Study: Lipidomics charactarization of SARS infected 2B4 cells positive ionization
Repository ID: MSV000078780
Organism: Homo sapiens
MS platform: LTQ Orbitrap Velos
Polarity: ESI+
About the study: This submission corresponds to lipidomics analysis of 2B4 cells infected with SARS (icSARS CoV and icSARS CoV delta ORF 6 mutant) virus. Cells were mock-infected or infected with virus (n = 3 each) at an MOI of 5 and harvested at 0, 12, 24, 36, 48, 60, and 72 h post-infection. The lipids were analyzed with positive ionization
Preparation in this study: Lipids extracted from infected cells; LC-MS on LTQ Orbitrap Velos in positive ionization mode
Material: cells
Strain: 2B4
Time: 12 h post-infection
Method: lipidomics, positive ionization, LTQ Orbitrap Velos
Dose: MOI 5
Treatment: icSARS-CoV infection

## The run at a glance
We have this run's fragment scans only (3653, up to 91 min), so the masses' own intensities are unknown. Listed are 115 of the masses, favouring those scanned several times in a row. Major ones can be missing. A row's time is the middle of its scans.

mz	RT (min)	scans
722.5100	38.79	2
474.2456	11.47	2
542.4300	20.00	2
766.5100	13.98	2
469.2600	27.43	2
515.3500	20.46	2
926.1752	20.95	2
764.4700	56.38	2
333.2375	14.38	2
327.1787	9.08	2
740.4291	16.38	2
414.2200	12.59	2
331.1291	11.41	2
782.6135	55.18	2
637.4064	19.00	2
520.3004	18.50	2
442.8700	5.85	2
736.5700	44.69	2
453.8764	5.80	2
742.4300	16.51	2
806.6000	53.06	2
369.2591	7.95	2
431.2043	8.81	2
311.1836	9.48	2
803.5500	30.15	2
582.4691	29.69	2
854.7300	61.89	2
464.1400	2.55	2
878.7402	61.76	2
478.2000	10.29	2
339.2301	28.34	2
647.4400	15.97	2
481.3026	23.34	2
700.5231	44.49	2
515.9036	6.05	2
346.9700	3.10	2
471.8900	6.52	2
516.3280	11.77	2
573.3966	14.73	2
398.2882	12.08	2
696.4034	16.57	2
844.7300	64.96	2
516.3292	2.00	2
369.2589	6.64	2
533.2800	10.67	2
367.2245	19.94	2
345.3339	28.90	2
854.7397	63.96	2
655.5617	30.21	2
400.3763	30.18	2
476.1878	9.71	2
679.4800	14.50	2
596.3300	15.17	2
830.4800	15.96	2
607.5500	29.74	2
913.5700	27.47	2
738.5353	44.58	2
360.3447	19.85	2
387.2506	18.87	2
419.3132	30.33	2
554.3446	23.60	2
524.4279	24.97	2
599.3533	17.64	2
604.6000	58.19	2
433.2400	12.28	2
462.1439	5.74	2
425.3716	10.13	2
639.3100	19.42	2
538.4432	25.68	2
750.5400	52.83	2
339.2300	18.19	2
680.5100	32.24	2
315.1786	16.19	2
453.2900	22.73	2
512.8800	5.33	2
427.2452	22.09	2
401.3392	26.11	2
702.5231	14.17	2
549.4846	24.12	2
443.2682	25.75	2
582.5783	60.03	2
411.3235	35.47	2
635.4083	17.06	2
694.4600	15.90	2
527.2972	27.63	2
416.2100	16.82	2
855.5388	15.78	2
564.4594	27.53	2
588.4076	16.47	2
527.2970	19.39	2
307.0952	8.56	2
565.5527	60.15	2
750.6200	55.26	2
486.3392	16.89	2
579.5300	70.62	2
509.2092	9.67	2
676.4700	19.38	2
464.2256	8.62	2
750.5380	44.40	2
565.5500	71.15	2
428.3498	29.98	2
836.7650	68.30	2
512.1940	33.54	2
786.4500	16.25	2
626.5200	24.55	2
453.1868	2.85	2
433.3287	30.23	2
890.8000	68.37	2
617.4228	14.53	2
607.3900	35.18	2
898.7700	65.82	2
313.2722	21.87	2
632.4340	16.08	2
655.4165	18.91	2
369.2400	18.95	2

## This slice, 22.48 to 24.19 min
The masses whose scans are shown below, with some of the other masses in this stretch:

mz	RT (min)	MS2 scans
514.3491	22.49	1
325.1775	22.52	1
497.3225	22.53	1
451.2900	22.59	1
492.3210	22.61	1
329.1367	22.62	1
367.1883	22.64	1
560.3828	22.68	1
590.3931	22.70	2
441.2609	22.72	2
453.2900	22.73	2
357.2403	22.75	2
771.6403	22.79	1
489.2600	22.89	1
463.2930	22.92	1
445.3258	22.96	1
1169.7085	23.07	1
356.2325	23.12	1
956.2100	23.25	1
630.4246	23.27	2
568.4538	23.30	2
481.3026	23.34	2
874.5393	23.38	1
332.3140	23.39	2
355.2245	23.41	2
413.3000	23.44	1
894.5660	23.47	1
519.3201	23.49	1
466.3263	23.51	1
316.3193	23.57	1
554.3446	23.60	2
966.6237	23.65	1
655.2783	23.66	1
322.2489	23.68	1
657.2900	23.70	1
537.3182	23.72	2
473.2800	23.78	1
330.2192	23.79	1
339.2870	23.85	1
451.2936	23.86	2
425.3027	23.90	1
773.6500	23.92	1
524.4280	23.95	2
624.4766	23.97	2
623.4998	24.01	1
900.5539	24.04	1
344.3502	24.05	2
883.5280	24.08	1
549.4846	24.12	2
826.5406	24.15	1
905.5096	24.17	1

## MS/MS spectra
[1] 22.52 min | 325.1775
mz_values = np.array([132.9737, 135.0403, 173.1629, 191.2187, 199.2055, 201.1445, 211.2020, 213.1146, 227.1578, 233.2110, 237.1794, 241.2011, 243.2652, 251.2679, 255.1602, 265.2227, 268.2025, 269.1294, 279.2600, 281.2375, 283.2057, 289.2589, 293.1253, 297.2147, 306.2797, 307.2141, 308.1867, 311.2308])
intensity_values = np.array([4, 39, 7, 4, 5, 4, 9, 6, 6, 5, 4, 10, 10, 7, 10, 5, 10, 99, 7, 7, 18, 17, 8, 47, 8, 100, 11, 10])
Ion formula probably C21H25O3+. A better scan would help confirm this. Some main peaks are unassigned, so the spectrum may be mixed.

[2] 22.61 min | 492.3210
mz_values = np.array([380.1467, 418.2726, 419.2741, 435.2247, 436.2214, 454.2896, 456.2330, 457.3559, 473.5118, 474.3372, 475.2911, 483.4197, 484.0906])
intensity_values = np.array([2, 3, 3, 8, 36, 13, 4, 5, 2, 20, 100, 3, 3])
Ion formula probably C28H47NO4P+. Another ion of the same compound would help confirm this.

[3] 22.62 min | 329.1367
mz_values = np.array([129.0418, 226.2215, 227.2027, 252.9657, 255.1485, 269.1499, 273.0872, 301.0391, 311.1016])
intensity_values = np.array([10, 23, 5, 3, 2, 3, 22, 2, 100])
Ion formula probably C19H21O5+. A better scan would help confirm this. Some main peaks are unassigned, so the spectrum may be mixed.

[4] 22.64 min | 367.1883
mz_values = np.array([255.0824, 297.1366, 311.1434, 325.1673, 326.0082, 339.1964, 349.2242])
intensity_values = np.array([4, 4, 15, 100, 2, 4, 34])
Ion formula probably C23H27O4+. A better scan would help confirm this. Some main peaks are unassigned, so the spectrum may be mixed.

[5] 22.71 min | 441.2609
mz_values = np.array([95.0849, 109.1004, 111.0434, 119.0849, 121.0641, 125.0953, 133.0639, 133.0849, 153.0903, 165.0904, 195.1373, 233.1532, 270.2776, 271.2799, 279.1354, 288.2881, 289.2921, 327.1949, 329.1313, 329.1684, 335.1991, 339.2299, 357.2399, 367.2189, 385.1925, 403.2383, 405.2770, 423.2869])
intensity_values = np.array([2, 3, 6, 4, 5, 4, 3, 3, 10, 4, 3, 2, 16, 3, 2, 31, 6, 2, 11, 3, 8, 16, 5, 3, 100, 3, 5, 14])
By mass alone: 121.0641 C8H9O+, 111.0434 C6H7O2+.

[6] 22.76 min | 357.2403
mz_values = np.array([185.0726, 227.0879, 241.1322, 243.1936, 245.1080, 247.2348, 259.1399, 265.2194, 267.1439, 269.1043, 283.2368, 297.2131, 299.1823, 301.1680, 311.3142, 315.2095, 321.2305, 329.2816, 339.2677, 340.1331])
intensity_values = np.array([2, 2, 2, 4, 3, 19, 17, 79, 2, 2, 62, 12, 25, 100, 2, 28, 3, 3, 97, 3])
Ion formula C23H33O3+; adduct and structure open. A better scan would help confirm this. Some main peaks are unassigned, so the spectrum may be mixed.

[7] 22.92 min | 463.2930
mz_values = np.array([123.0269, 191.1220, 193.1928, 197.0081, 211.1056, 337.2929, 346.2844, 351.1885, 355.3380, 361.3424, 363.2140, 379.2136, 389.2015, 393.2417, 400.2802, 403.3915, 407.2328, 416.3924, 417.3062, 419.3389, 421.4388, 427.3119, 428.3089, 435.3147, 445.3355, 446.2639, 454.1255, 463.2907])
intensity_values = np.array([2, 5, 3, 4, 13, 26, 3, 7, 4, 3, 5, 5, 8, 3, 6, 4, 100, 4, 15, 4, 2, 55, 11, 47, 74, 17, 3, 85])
Ion formula probably C29H39N2O3+.

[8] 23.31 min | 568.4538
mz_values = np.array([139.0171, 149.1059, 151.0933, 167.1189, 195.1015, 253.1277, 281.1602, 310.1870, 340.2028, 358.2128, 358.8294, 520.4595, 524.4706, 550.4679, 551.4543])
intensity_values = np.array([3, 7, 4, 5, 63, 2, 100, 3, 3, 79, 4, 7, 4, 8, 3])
Ion formula probably C33H62NO6+. A better scan would help confirm this.
Fragment ions:
- 281.1602 C15H23NO4+•
- 195.1015 C11H15O3+

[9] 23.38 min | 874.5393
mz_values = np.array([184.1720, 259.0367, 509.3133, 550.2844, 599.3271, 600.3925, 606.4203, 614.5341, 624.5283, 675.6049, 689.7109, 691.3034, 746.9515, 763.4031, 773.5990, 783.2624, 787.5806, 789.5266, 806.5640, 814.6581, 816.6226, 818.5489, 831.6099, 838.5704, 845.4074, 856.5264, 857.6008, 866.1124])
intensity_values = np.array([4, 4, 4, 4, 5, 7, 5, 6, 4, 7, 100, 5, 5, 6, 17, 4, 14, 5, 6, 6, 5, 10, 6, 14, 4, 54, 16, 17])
Ion formula probably C45H81NO13P+. Another ion of the same compound would help confirm this. Some main peaks are unassigned, so the spectrum may be mixed.

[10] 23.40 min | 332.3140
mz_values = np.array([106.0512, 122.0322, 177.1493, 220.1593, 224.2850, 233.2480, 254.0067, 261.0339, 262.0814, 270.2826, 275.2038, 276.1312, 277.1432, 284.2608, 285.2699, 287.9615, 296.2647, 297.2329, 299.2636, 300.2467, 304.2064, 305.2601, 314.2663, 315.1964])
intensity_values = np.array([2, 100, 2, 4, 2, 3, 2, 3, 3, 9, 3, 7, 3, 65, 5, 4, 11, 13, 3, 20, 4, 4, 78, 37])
Ion formula probably C19H42NO3+. A better scan would help confirm this.

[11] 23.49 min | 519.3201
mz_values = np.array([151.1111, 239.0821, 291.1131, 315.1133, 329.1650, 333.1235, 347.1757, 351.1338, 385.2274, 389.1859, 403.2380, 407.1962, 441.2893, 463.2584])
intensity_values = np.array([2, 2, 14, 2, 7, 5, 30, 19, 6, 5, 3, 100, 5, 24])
Losses from the precursor: C4H8 to 463.2584. Candidate ion formulas, none certain: C30H48O5P+ 0.35.

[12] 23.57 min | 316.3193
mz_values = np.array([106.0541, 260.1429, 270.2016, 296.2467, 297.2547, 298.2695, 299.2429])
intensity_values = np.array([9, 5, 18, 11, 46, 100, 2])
Ion formula probably C19H42NO2+. A better scan would help confirm this.

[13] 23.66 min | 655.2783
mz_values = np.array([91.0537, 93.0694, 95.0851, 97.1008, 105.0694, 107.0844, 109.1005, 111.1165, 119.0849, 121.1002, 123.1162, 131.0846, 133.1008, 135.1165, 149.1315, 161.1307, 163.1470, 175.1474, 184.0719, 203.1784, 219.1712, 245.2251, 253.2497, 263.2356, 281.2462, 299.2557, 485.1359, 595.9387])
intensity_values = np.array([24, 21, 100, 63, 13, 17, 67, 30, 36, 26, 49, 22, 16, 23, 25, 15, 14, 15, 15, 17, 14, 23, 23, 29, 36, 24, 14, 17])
Candidate ion formulas, none certain: C28H47O17+ 0.65. Top candidate: [M+H]+ of C28H46O17. Assuming C28H47O17+: fragments: 299.2557 C18H35O3+, 281.2462 C18H33O2+, 263.2356 C18H31O+, 245.2251 C18H29+, 203.1784 C15H23+, 175.1474 C13H19+, 163.1470 C12H19+, 161.1307 C12H17+, 149.1315 C11H17+, 135.1165 C10H15+, 133.1008 C10H13+, 131.0846 C10H11+, 123.1162 C9H15+, 121.1002 C9H13+, 119.0849 C9H11+, 111.1165 C8H15+, 109.1005 C8H13+, 107.0844 C8H11+, 105.0694 C8H9+, 97.1008 C7H13+, 95.0851 C7H11+, 93.0694 C7H9+, 91.0537 C7H7+.

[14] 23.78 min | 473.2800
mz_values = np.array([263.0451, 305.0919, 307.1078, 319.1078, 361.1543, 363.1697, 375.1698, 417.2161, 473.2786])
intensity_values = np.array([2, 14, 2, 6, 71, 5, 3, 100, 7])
Ion C28H42O4P+, likely [M+H]+ of C28H41O4P; structure open. Likely class: Organic phosphoric acids and derivatives.
Structure candidates for C28H41O4P [M+H]+, most likely first:
- CC(C)(C)c1cc2c(c(C(C)(C)C)c1)OP(=O)(O)Oc1c-2cc(C(C)(C)C)cc1C(C)(C)C: 0.49
- CCCc1cc2c(c(C(C)(C)C)c1)OP(=O)(O)Oc1c(cc(CCC)cc1C(C)(C)C)CC2: 0.03
- other: 0.48
Fragment ions:
- 473.2786 C28H42O4P+ precursor
- 417.2161 C24H34O4P+ (loss of C4H8)
- 363.1697 C20H28O4P+
- 361.1543 C20H26O4P+
- 319.1078 C17H20O4P+
- 305.0919 C16H18O4P+

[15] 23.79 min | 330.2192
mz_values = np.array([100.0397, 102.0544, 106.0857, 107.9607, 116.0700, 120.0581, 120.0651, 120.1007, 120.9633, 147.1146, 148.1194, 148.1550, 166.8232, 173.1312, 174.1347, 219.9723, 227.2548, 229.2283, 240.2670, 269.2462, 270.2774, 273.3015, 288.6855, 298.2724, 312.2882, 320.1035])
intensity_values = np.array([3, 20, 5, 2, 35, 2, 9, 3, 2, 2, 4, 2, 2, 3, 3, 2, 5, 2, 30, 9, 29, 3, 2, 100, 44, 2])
By mass alone: 120.0651 C4H10NO3+, 116.0700 C5H10NO2+, 106.0857 C4H12NO2+, 102.0544 C4H8NO2+.

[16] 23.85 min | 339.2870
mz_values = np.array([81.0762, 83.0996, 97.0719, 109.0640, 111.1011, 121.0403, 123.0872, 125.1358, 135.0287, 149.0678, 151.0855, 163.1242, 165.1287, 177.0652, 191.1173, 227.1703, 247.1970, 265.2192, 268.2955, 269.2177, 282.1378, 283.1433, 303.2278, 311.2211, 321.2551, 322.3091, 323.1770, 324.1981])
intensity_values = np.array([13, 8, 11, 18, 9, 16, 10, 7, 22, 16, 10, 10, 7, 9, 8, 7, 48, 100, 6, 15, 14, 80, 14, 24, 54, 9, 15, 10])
Ion formula probably C21H39O3+. A better scan would help confirm this. Some main peaks are unassigned, so the spectrum may be mixed.

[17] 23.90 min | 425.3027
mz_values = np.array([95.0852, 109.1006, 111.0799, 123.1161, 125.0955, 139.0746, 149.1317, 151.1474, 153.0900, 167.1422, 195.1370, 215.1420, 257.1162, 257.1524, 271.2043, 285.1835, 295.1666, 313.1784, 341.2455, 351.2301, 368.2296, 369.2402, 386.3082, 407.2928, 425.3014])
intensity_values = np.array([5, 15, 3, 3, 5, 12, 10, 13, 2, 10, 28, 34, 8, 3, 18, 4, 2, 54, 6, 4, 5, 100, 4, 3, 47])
Ion formula C28H41O3+; adduct and structure open.
Fragment ions:
- 425.3014 C28H41O3+ precursor
- 369.2402 C24H33O3+ (loss of C4H8)
- 341.2455 C23H33O2+ (loss of C5H8O)
- 313.1784 C20H25O3+
- 271.2043 C19H27O+
- 257.1162 C16H17O3+
- 215.1420 C15H19O+
- 195.1370 C12H19O2+
- 167.1422 C11H19O+
- 151.1474 C11H19+
- 149.1317 C11H17+
- 139.0746 C8H11O2+
- 125.0955 C8H13O+
- 109.1006 C8H13+
- 95.0852 C7H11+

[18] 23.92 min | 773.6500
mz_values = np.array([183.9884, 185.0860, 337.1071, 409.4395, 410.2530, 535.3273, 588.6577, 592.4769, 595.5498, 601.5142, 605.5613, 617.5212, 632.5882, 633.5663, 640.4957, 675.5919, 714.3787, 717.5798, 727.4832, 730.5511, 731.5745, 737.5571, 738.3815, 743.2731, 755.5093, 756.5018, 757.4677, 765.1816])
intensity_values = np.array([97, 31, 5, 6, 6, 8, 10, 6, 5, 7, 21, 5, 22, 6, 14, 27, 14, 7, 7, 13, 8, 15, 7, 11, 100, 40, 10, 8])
Ion formula C44H90N2O6P+; adduct and structure open. A better scan would help confirm this.

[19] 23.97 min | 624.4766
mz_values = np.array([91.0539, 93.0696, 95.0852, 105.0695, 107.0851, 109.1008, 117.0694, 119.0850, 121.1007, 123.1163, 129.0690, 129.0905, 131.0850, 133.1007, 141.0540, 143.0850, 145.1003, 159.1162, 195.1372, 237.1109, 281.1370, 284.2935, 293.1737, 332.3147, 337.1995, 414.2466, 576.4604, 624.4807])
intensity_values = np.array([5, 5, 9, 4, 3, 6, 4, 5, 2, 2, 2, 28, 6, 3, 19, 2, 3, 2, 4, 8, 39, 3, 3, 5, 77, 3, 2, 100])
By mass alone: 141.0540 C7H9O3+, 131.0850 C10H11+, 129.0905 C7H13O2+, 119.0850 C9H11+, 117.0694 C9H9+, 109.1008 C8H13+, 105.0695 C8H9+, 95.0852 C7H11+, 93.0696 C7H9+, 91.0539 C7H7+. Candidate ion formulas, none certain: C36H66NO7+ 0.32.

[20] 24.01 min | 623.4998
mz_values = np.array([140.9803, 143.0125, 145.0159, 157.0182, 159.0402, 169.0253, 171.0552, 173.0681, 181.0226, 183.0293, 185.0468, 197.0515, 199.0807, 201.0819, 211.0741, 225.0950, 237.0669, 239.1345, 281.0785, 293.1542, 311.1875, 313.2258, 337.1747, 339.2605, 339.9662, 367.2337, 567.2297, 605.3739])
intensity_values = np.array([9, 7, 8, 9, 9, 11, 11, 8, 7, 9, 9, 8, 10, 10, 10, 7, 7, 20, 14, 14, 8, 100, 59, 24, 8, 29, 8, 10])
Ion formula C41H67O4+; adduct and structure open. A better scan would help confirm this. Some main peaks are unassigned, so the spectrum may be mixed.

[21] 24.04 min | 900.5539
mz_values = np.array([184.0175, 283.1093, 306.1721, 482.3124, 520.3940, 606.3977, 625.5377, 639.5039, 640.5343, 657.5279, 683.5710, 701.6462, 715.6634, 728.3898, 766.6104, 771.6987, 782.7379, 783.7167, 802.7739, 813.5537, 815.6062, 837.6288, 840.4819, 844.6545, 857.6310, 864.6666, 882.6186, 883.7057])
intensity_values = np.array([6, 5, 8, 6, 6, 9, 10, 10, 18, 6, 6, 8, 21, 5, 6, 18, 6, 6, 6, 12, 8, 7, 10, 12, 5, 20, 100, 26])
Ion formula probably C47H83NO13P+. Another ion of the same compound would help confirm this.

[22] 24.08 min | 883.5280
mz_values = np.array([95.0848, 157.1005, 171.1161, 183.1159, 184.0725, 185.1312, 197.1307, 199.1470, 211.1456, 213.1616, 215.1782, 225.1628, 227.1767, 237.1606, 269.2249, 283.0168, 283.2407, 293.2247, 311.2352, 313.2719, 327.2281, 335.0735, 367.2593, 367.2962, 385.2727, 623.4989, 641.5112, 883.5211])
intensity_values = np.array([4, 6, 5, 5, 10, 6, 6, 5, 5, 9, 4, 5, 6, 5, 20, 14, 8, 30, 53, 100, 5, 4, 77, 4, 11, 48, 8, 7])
[M+H]+ of PI 38:6, C47H79O13P.
Fragment ions:
- 883.5211 C47H80O13P+ precursor
- 385.2727 C25H37O3+
- 367.2593 C18H40O5P+
- 327.2281 C15H36O5P+
- 313.2719 C19H37O3+
- 311.2352 C22H31O+
- 293.2247 C22H29+
- 283.2407 C21H31+
- 269.2249 C20H29+
- 237.1606 C11H26O3P+
- 225.1628 C17H21+
- 211.1456 C9H24O3P+
- 199.1470 C15H19+
- 197.1307 C15H17+
- 185.1312 C14H17+
- 183.1159 C14H15+
- 171.1161 C13H15+
- 157.1005 C12H13+
- 95.0848 C7H11+

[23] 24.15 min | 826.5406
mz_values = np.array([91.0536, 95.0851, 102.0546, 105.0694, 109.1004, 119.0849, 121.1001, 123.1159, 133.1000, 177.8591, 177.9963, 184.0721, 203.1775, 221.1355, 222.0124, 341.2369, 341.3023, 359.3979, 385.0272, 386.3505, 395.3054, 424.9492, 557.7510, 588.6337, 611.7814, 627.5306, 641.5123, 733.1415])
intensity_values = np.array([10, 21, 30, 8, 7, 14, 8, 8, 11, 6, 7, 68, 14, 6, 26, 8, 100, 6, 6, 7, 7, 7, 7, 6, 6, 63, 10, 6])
Ion formula probably C41H81NO13P+. Another ion of the same compound would help confirm this.
Fragment ions:
- 341.3023 C21H41O3+
- 203.1775 C15H23+
- 184.0721 C5H15NO4P+
- 133.1000 C10H13+
- 123.1159 C9H15+
- 121.1001 C9H13+
- 119.0849 C9H11+
- 109.1004 C8H13+
- 105.0694 C8H9+
- 95.0851 C7H11+
- 91.0536 C7H7+

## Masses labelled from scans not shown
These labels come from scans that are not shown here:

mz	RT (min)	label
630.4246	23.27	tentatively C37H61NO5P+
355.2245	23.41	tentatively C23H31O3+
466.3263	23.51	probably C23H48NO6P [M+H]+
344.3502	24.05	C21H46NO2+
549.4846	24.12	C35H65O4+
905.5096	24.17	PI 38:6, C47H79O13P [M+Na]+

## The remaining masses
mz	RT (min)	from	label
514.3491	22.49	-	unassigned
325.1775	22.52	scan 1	tentatively C21H25O3+ (the spectrum may be mixed)
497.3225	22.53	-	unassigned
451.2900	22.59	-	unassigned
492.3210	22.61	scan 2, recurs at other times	tentatively C28H47NO4P+ (perhaps background, or a peak's tail)
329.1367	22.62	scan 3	tentatively C19H21O5+ (the spectrum may be mixed)
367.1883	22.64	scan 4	tentatively C23H27O4+ (the spectrum may be mixed)
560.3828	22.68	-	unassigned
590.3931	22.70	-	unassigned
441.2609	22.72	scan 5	unassigned
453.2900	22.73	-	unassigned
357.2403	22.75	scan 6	probably C23H33O3+ (the spectrum may be mixed)
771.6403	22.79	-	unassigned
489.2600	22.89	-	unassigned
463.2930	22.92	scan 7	tentatively C29H39N2O3+
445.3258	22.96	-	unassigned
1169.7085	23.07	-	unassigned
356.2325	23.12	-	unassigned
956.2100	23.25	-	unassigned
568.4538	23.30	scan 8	tentatively C33H62NO6+
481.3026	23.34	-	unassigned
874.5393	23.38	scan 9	tentatively C45H81NO13P+ (the spectrum may be mixed)
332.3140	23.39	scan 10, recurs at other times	tentatively C19H42NO3+ (perhaps background, or a peak's tail)
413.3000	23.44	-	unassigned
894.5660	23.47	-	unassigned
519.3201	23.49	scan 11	unassigned
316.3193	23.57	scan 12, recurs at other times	tentatively C19H42NO2+ (perhaps background, or a peak's tail)
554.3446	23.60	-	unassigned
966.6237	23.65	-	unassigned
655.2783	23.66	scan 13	unassigned
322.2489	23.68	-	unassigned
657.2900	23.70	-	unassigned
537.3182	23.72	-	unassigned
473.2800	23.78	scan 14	probably C28H41O4P [M+H]+
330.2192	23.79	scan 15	unassigned
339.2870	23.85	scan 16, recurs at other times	tentatively C21H39O3+ (the spectrum may be mixed) (perhaps background, or a peak's tail)
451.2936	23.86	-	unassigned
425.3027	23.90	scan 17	C28H41O3+
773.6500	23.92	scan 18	probably C44H90N2O6P+
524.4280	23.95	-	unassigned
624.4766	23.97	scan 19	unassigned
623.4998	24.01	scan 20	probably C41H67O4+ (the spectrum may be mixed)
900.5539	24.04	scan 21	tentatively C47H83NO13P+
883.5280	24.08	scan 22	PI 38:6, C47H79O13P [M+H]+
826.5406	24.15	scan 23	tentatively C41H81NO13P+